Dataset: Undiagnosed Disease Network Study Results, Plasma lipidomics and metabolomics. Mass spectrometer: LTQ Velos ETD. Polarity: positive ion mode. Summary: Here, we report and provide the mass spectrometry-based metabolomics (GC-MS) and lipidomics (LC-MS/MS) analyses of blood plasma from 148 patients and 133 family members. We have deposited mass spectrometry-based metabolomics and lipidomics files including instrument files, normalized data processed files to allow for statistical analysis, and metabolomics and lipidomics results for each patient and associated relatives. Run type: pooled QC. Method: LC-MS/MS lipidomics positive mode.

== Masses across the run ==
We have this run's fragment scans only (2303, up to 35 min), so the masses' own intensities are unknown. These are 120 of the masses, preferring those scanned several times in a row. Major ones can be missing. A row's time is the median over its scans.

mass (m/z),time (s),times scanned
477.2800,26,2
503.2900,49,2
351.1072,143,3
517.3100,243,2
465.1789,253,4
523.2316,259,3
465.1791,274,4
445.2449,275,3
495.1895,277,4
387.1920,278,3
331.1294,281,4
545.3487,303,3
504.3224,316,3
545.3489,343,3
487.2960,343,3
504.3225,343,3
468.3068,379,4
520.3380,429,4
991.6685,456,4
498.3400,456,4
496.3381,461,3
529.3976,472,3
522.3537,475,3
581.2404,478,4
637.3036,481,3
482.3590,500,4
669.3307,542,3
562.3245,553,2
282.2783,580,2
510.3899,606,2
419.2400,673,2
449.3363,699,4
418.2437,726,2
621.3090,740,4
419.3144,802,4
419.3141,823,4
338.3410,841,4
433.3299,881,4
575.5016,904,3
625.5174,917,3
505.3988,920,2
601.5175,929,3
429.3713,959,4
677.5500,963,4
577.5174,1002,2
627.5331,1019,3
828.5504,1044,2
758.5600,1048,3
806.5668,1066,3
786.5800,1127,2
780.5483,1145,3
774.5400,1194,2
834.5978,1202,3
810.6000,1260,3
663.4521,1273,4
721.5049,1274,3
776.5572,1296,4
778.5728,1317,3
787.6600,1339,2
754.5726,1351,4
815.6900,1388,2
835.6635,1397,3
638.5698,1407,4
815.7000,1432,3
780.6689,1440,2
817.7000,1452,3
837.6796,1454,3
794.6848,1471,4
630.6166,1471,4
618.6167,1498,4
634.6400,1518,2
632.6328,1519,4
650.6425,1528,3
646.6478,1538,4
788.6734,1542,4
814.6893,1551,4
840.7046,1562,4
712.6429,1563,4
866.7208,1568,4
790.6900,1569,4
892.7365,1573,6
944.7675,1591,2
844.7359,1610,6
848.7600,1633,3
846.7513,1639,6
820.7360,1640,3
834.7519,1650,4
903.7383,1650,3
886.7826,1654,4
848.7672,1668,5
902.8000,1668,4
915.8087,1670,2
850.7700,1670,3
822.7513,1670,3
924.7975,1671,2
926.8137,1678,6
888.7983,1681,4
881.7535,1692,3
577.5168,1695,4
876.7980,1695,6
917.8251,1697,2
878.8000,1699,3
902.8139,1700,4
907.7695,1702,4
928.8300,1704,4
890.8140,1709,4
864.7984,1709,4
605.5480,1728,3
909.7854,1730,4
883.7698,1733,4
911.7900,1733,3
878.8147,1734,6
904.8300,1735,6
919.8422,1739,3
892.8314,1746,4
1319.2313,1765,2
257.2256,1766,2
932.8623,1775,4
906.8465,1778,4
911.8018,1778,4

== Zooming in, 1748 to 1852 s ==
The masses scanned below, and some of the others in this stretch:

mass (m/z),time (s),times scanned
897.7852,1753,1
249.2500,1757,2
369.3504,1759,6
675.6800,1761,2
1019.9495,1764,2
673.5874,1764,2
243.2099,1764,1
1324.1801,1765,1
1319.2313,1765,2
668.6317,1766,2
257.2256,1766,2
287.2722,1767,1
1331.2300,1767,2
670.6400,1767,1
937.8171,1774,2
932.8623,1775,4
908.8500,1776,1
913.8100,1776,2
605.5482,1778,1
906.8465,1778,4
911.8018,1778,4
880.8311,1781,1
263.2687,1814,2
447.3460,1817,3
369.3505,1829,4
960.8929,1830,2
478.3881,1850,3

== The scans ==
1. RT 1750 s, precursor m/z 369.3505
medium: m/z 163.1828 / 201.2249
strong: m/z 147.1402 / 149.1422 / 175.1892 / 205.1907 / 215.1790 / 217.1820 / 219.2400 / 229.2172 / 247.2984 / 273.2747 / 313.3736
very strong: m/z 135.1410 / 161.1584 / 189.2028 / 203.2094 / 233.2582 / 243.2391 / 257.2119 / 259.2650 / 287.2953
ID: Composition C27H45+; not identified further. A better scan would help confirm this. Some main peaks are unassigned, so the spectrum may be mixed.

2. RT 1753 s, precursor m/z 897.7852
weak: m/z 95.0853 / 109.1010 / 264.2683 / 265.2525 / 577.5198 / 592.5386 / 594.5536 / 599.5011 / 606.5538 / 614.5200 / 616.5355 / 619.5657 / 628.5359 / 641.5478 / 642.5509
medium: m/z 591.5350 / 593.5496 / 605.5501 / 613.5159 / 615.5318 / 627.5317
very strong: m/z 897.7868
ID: C56H106NaO6+; most likely C56H106O6 as [M+Na]+. No structure assigned.
Peak formulas, by exact mass:
  m/z 95.0853 C7H11+
  m/z 109.1010 C8H13+
  m/z 265.2525 C18H33O+
  m/z 577.5198 C37H69O4+
  m/z 591.5350 C38H71O4+
  m/z 593.5496 C38H73O4+
  m/z 599.5011 C37H68NaO4+
  m/z 605.5501 C39H73O4+
  m/z 613.5159 C38H70NaO4+
  m/z 619.5657 C40H75O4+
  m/z 627.5317 C39H72NaO4+
  m/z 641.5478 C40H74NaO4+
  m/z 897.7868 C56H106NaO6+ precursor

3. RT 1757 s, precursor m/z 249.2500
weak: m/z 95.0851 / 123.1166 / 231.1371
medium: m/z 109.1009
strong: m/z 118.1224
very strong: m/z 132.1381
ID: Not annotated.

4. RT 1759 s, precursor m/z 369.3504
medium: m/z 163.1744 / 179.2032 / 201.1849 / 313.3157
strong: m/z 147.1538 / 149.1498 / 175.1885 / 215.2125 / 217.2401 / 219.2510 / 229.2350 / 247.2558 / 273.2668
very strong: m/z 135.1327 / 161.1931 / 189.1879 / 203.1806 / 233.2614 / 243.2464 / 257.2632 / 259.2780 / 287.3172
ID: Composition C27H45+; not identified further. A better scan would help confirm this. Some main peaks are unassigned, so the spectrum may be mixed.

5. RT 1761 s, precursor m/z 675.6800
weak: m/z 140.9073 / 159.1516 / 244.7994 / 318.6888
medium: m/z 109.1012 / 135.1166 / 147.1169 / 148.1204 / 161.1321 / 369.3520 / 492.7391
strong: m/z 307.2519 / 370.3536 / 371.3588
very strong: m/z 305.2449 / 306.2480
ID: By mass alone: 161.1321 C12H17+, 147.1169 C11H15+, 135.1166 C10H15+, 109.1012 C8H13+.

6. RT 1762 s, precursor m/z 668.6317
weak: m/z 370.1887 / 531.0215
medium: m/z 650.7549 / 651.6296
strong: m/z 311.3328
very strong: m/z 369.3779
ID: Composition C45H82NO2+; not identified further. A better scan would help confirm this. Some main peaks are unassigned, so the spectrum may be mixed.

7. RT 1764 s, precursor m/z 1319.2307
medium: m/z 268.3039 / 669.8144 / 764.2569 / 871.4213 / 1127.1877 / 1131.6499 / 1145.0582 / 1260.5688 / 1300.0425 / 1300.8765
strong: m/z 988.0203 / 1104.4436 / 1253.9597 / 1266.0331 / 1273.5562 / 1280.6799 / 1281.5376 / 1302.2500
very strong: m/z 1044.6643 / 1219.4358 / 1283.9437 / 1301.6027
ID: Tentative composition C90H160NO4+. This ion alone may not settle the call.

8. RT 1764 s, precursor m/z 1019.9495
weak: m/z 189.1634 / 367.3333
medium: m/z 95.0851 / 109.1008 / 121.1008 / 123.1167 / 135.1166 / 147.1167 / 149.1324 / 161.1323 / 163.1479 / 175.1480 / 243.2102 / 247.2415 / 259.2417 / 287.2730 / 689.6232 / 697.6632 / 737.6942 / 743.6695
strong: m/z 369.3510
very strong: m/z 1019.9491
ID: C72H123O2+; most likely C72H122O2 as [M+H]+. No structure assigned. A better scan would help confirm this.
Chance of each structure for C72H122O2 [M+H]+:
  CC(C)CCCC(C)C1CCC2C3CC=C4CC(CCCCCCCCC=CCCCCCCCC(=O)OC5CCC6(C)C(=CCC7C6CCC6(C)C(C(C)CCCC(C)C)CCC76)C5)CCC4(C)C3CCC12C: 0.25
  not listed: 0.75
Peak formulas, by exact mass:
  m/z 95.0851 C7H11+
  m/z 109.1008 C8H13+
  m/z 121.1008 C9H13+
  m/z 123.1167 C9H15+
  m/z 135.1166 C10H15+
  m/z 147.1167 C11H15+
  m/z 149.1324 C11H17+
  m/z 161.1323 C12H17+
  m/z 163.1479 C12H19+
  m/z 175.1480 C13H19+
  m/z 189.1634 C14H21+
  m/z 243.2102 C18H27+
  m/z 247.2415 C18H31+
  m/z 259.2417 C19H31+
  m/z 287.2730 C21H35+
  m/z 369.3510 C27H45+
  m/z 689.6232 C48H81O2+
  m/z 697.6632 C51H85+
  m/z 737.6942 C54H89+
  m/z 743.6695 C52H87O2+
  m/z 1019.9491 C72H123O2+ precursor

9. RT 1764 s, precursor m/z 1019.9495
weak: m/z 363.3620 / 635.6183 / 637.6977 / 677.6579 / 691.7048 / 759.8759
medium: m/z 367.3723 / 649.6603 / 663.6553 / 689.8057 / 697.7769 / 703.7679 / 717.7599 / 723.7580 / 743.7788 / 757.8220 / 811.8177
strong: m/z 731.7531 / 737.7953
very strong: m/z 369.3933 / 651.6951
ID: Tentative composition C72H123O2+. A better scan would help confirm this.

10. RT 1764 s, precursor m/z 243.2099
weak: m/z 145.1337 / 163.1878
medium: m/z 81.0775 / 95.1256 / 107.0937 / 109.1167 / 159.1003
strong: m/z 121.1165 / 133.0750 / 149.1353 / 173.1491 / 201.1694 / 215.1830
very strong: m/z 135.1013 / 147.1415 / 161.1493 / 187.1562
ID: Composition C18H27+; not identified further. A better scan would help confirm this. Some main peaks are unassigned, so the spectrum may be mixed.

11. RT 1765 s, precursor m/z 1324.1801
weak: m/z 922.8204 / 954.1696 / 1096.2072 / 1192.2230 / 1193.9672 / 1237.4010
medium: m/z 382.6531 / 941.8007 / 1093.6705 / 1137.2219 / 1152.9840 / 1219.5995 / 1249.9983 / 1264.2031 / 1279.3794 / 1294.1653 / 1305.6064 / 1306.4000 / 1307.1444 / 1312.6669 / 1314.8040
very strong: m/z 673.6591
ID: Tentative composition C90H156NaO4+. This ion alone may not settle the call. Some main peaks are unassigned, so the spectrum may be mixed.

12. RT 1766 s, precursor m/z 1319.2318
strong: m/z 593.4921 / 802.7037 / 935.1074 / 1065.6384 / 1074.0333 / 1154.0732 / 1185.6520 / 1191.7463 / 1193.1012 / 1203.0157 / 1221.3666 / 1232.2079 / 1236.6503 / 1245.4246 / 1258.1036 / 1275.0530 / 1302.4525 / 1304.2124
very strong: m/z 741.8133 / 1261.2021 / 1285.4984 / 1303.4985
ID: Composition C90H160NO4+; not identified further. This ion alone may not settle the call. Some main peaks are unassigned, so the spectrum may be mixed.

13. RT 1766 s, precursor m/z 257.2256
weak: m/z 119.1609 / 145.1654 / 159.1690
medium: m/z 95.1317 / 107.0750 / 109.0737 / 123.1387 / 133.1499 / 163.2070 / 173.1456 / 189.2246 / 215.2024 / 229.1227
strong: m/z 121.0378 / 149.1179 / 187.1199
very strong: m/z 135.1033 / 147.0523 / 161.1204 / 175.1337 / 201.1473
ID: Composition C19H29+; not identified further. A better scan would help confirm this. Some main peaks are unassigned, so the spectrum may be mixed.

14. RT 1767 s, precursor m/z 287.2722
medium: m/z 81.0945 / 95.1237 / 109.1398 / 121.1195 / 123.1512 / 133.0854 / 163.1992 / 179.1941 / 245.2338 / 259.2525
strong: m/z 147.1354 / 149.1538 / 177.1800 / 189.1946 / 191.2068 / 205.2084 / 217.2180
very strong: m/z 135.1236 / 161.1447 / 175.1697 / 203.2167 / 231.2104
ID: Composition C21H35+; not identified further. A better scan would help confirm this. Some main peaks are unassigned, so the spectrum may be mixed.

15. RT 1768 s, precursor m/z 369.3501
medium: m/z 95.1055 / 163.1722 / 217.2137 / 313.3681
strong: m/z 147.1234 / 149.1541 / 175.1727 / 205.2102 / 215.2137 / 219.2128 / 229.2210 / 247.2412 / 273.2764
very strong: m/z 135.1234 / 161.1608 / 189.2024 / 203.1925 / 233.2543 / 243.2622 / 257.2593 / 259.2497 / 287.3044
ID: Tentative composition C27H45+. A better scan would help confirm this. Some main peaks are unassigned, so the spectrum may be mixed.

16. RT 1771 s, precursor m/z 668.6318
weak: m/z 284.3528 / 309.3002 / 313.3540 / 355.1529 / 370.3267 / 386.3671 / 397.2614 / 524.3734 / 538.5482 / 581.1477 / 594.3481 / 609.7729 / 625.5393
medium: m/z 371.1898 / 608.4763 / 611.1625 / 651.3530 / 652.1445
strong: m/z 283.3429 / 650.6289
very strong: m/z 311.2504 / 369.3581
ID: Composition C45H82NO2+; not identified further.

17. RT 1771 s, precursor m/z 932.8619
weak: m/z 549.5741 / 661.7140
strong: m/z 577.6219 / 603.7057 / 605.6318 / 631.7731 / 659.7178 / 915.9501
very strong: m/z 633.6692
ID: Tentative composition C59H114NO6+.

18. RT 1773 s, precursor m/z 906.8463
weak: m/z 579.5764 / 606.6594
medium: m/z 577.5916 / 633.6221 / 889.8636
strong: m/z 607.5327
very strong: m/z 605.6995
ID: Tentative composition C57H112NO6+. A better scan would help confirm this.

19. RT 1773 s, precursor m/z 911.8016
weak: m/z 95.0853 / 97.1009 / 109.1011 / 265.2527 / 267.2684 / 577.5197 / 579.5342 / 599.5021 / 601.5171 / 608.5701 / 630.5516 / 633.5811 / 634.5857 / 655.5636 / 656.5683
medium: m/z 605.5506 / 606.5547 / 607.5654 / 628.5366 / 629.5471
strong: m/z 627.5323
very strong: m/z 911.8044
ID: C57H108NaO6+; most likely C57H108O6 as [M+Na]+. No structure assigned. Likely class: Glycerolipids.
Peak formulas, by exact mass:
  m/z 95.0853 C7H11+
  m/z 97.1009 C7H13+
  m/z 109.1011 C8H13+
  m/z 265.2527 C18H33O+
  m/z 267.2684 C18H35O+
  m/z 577.5197 C37H69O4+
  m/z 579.5342 C37H71O4+
  m/z 605.5506 C39H73O4+
  m/z 607.5654 C39H75O4+
  m/z 627.5323 C39H72NaO4+
  m/z 629.5471 C39H74NaO4+
  m/z 633.5811 C41H77O4+
  m/z 655.5636 C41H76NaO4+
  m/z 911.8044 C57H108NaO6+ precursor

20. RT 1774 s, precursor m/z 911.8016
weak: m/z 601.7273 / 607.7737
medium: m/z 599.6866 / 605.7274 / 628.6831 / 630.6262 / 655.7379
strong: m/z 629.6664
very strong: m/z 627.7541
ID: Composition C57H108NaO6+; not identified further. A better scan would help confirm this.

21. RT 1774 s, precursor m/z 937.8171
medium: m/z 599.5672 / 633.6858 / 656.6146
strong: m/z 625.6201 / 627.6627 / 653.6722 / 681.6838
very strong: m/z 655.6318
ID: Composition C59H110NaO6+; not identified further. A better scan would help confirm this.

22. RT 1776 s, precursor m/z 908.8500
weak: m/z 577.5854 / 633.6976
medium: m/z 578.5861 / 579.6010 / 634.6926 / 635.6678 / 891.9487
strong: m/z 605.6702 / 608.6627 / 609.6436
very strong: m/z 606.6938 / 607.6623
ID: Tentative composition C57H112NO6+. What was isolated is the M+2 isotope of that ion.

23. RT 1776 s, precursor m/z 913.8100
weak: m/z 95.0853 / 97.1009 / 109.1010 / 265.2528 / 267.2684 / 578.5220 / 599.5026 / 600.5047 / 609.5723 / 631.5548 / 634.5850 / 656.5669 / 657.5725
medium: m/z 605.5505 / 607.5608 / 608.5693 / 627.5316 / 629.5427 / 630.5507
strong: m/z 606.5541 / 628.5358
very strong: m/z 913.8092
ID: By mass alone: 109.1010 C8H13+, 97.1009 C7H13+, 95.0853 C7H11+.

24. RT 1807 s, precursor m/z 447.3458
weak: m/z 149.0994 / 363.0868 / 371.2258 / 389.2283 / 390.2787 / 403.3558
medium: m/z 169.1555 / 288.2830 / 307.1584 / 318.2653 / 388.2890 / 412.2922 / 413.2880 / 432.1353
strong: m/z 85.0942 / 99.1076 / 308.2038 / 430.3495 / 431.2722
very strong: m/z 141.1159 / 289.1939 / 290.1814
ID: Tentative composition C28H47O4+. A better scan would help confirm this. Some main peaks are unassigned, so the spectrum may be mixed.

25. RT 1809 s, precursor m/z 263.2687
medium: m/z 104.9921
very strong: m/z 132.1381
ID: Tentative composition C14H35N2O2+.
Peak formulas, by exact mass:
  m/z 132.1381 C7H18NO+

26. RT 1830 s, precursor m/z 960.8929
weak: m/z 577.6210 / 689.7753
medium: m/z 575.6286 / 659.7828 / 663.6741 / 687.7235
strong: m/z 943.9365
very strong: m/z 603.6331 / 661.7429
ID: Tentative composition C61H118NO6+.

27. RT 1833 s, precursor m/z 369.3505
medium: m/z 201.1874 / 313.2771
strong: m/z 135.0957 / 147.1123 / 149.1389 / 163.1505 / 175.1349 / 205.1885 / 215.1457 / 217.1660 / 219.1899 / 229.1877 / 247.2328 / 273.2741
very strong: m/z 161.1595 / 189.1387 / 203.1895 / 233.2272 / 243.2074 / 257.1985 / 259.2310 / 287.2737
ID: Tentative composition C27H45+. A better scan would help confirm this. Some main peaks are unassigned, so the spectrum may be mixed.

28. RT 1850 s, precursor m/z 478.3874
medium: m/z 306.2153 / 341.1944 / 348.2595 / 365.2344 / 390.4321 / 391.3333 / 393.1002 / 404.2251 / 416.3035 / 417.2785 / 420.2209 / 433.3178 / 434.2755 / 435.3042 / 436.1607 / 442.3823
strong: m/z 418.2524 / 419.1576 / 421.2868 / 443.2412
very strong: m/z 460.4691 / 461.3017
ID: Tentative composition C29H52NO4+.

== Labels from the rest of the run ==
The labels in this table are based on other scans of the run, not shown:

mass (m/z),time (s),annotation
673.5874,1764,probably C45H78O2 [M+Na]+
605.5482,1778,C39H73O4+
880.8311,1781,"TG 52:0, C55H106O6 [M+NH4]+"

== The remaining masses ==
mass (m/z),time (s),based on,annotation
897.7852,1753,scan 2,probably C56H106O6 [M+Na]+
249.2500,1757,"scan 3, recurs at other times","unknown (perhaps background, or a peak's tail)"
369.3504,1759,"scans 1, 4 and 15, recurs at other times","probably C27H45+ (the spectrum may be mixed) (perhaps background, or a peak's tail)"
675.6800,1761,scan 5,unknown
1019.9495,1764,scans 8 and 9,probably C72H122O2 [M+H]+
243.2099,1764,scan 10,probably C18H27+ (the spectrum may be mixed)
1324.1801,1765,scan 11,tentatively C90H156NaO4+ (the spectrum may be mixed)
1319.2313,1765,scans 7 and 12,tentatively C90H160NO4+
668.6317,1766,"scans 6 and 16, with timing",probably [M+NH4]+ of the molecule that gives 673.5874 (C45H78O2)
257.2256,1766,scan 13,probably C19H29+ (the spectrum may be mixed)
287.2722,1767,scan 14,probably C21H35+ (the spectrum may be mixed)
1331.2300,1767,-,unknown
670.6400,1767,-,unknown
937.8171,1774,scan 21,probably C59H110NaO6+
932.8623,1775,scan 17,tentatively C59H114NO6+
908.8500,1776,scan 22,perhaps an isotope peak of C57H112NO6+
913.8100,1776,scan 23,unknown
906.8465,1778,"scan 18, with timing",probably [M+NH4]+ of the molecule that gives 911.8018 (C57H108O6)
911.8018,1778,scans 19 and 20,probably C57H108O6 [M+Na]+
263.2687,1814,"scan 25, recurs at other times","tentatively C14H35N2O2+ (perhaps background, or a peak's tail)"
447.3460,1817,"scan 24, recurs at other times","tentatively C28H47O4+ (the spectrum may be mixed) (perhaps background, or a peak's tail)"
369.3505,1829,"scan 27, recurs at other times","tentatively C27H45+ (the spectrum may be mixed) (perhaps background, or a peak's tail)"
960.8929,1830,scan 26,tentatively C61H118NO6+
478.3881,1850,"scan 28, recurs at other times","tentatively C29H52NO4+ (perhaps background, or a peak's tail)"

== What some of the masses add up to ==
- At 1764 s, 2 masses probably come from one molecule, C45H78O2: 673.5874 [M+Na]+ and 668.6317 [M+NH4]+.
- At 1778 s, 2 masses probably come from one molecule, C57H108O6: 911.8018 [M+Na]+ and 906.8465 [M+NH4]+.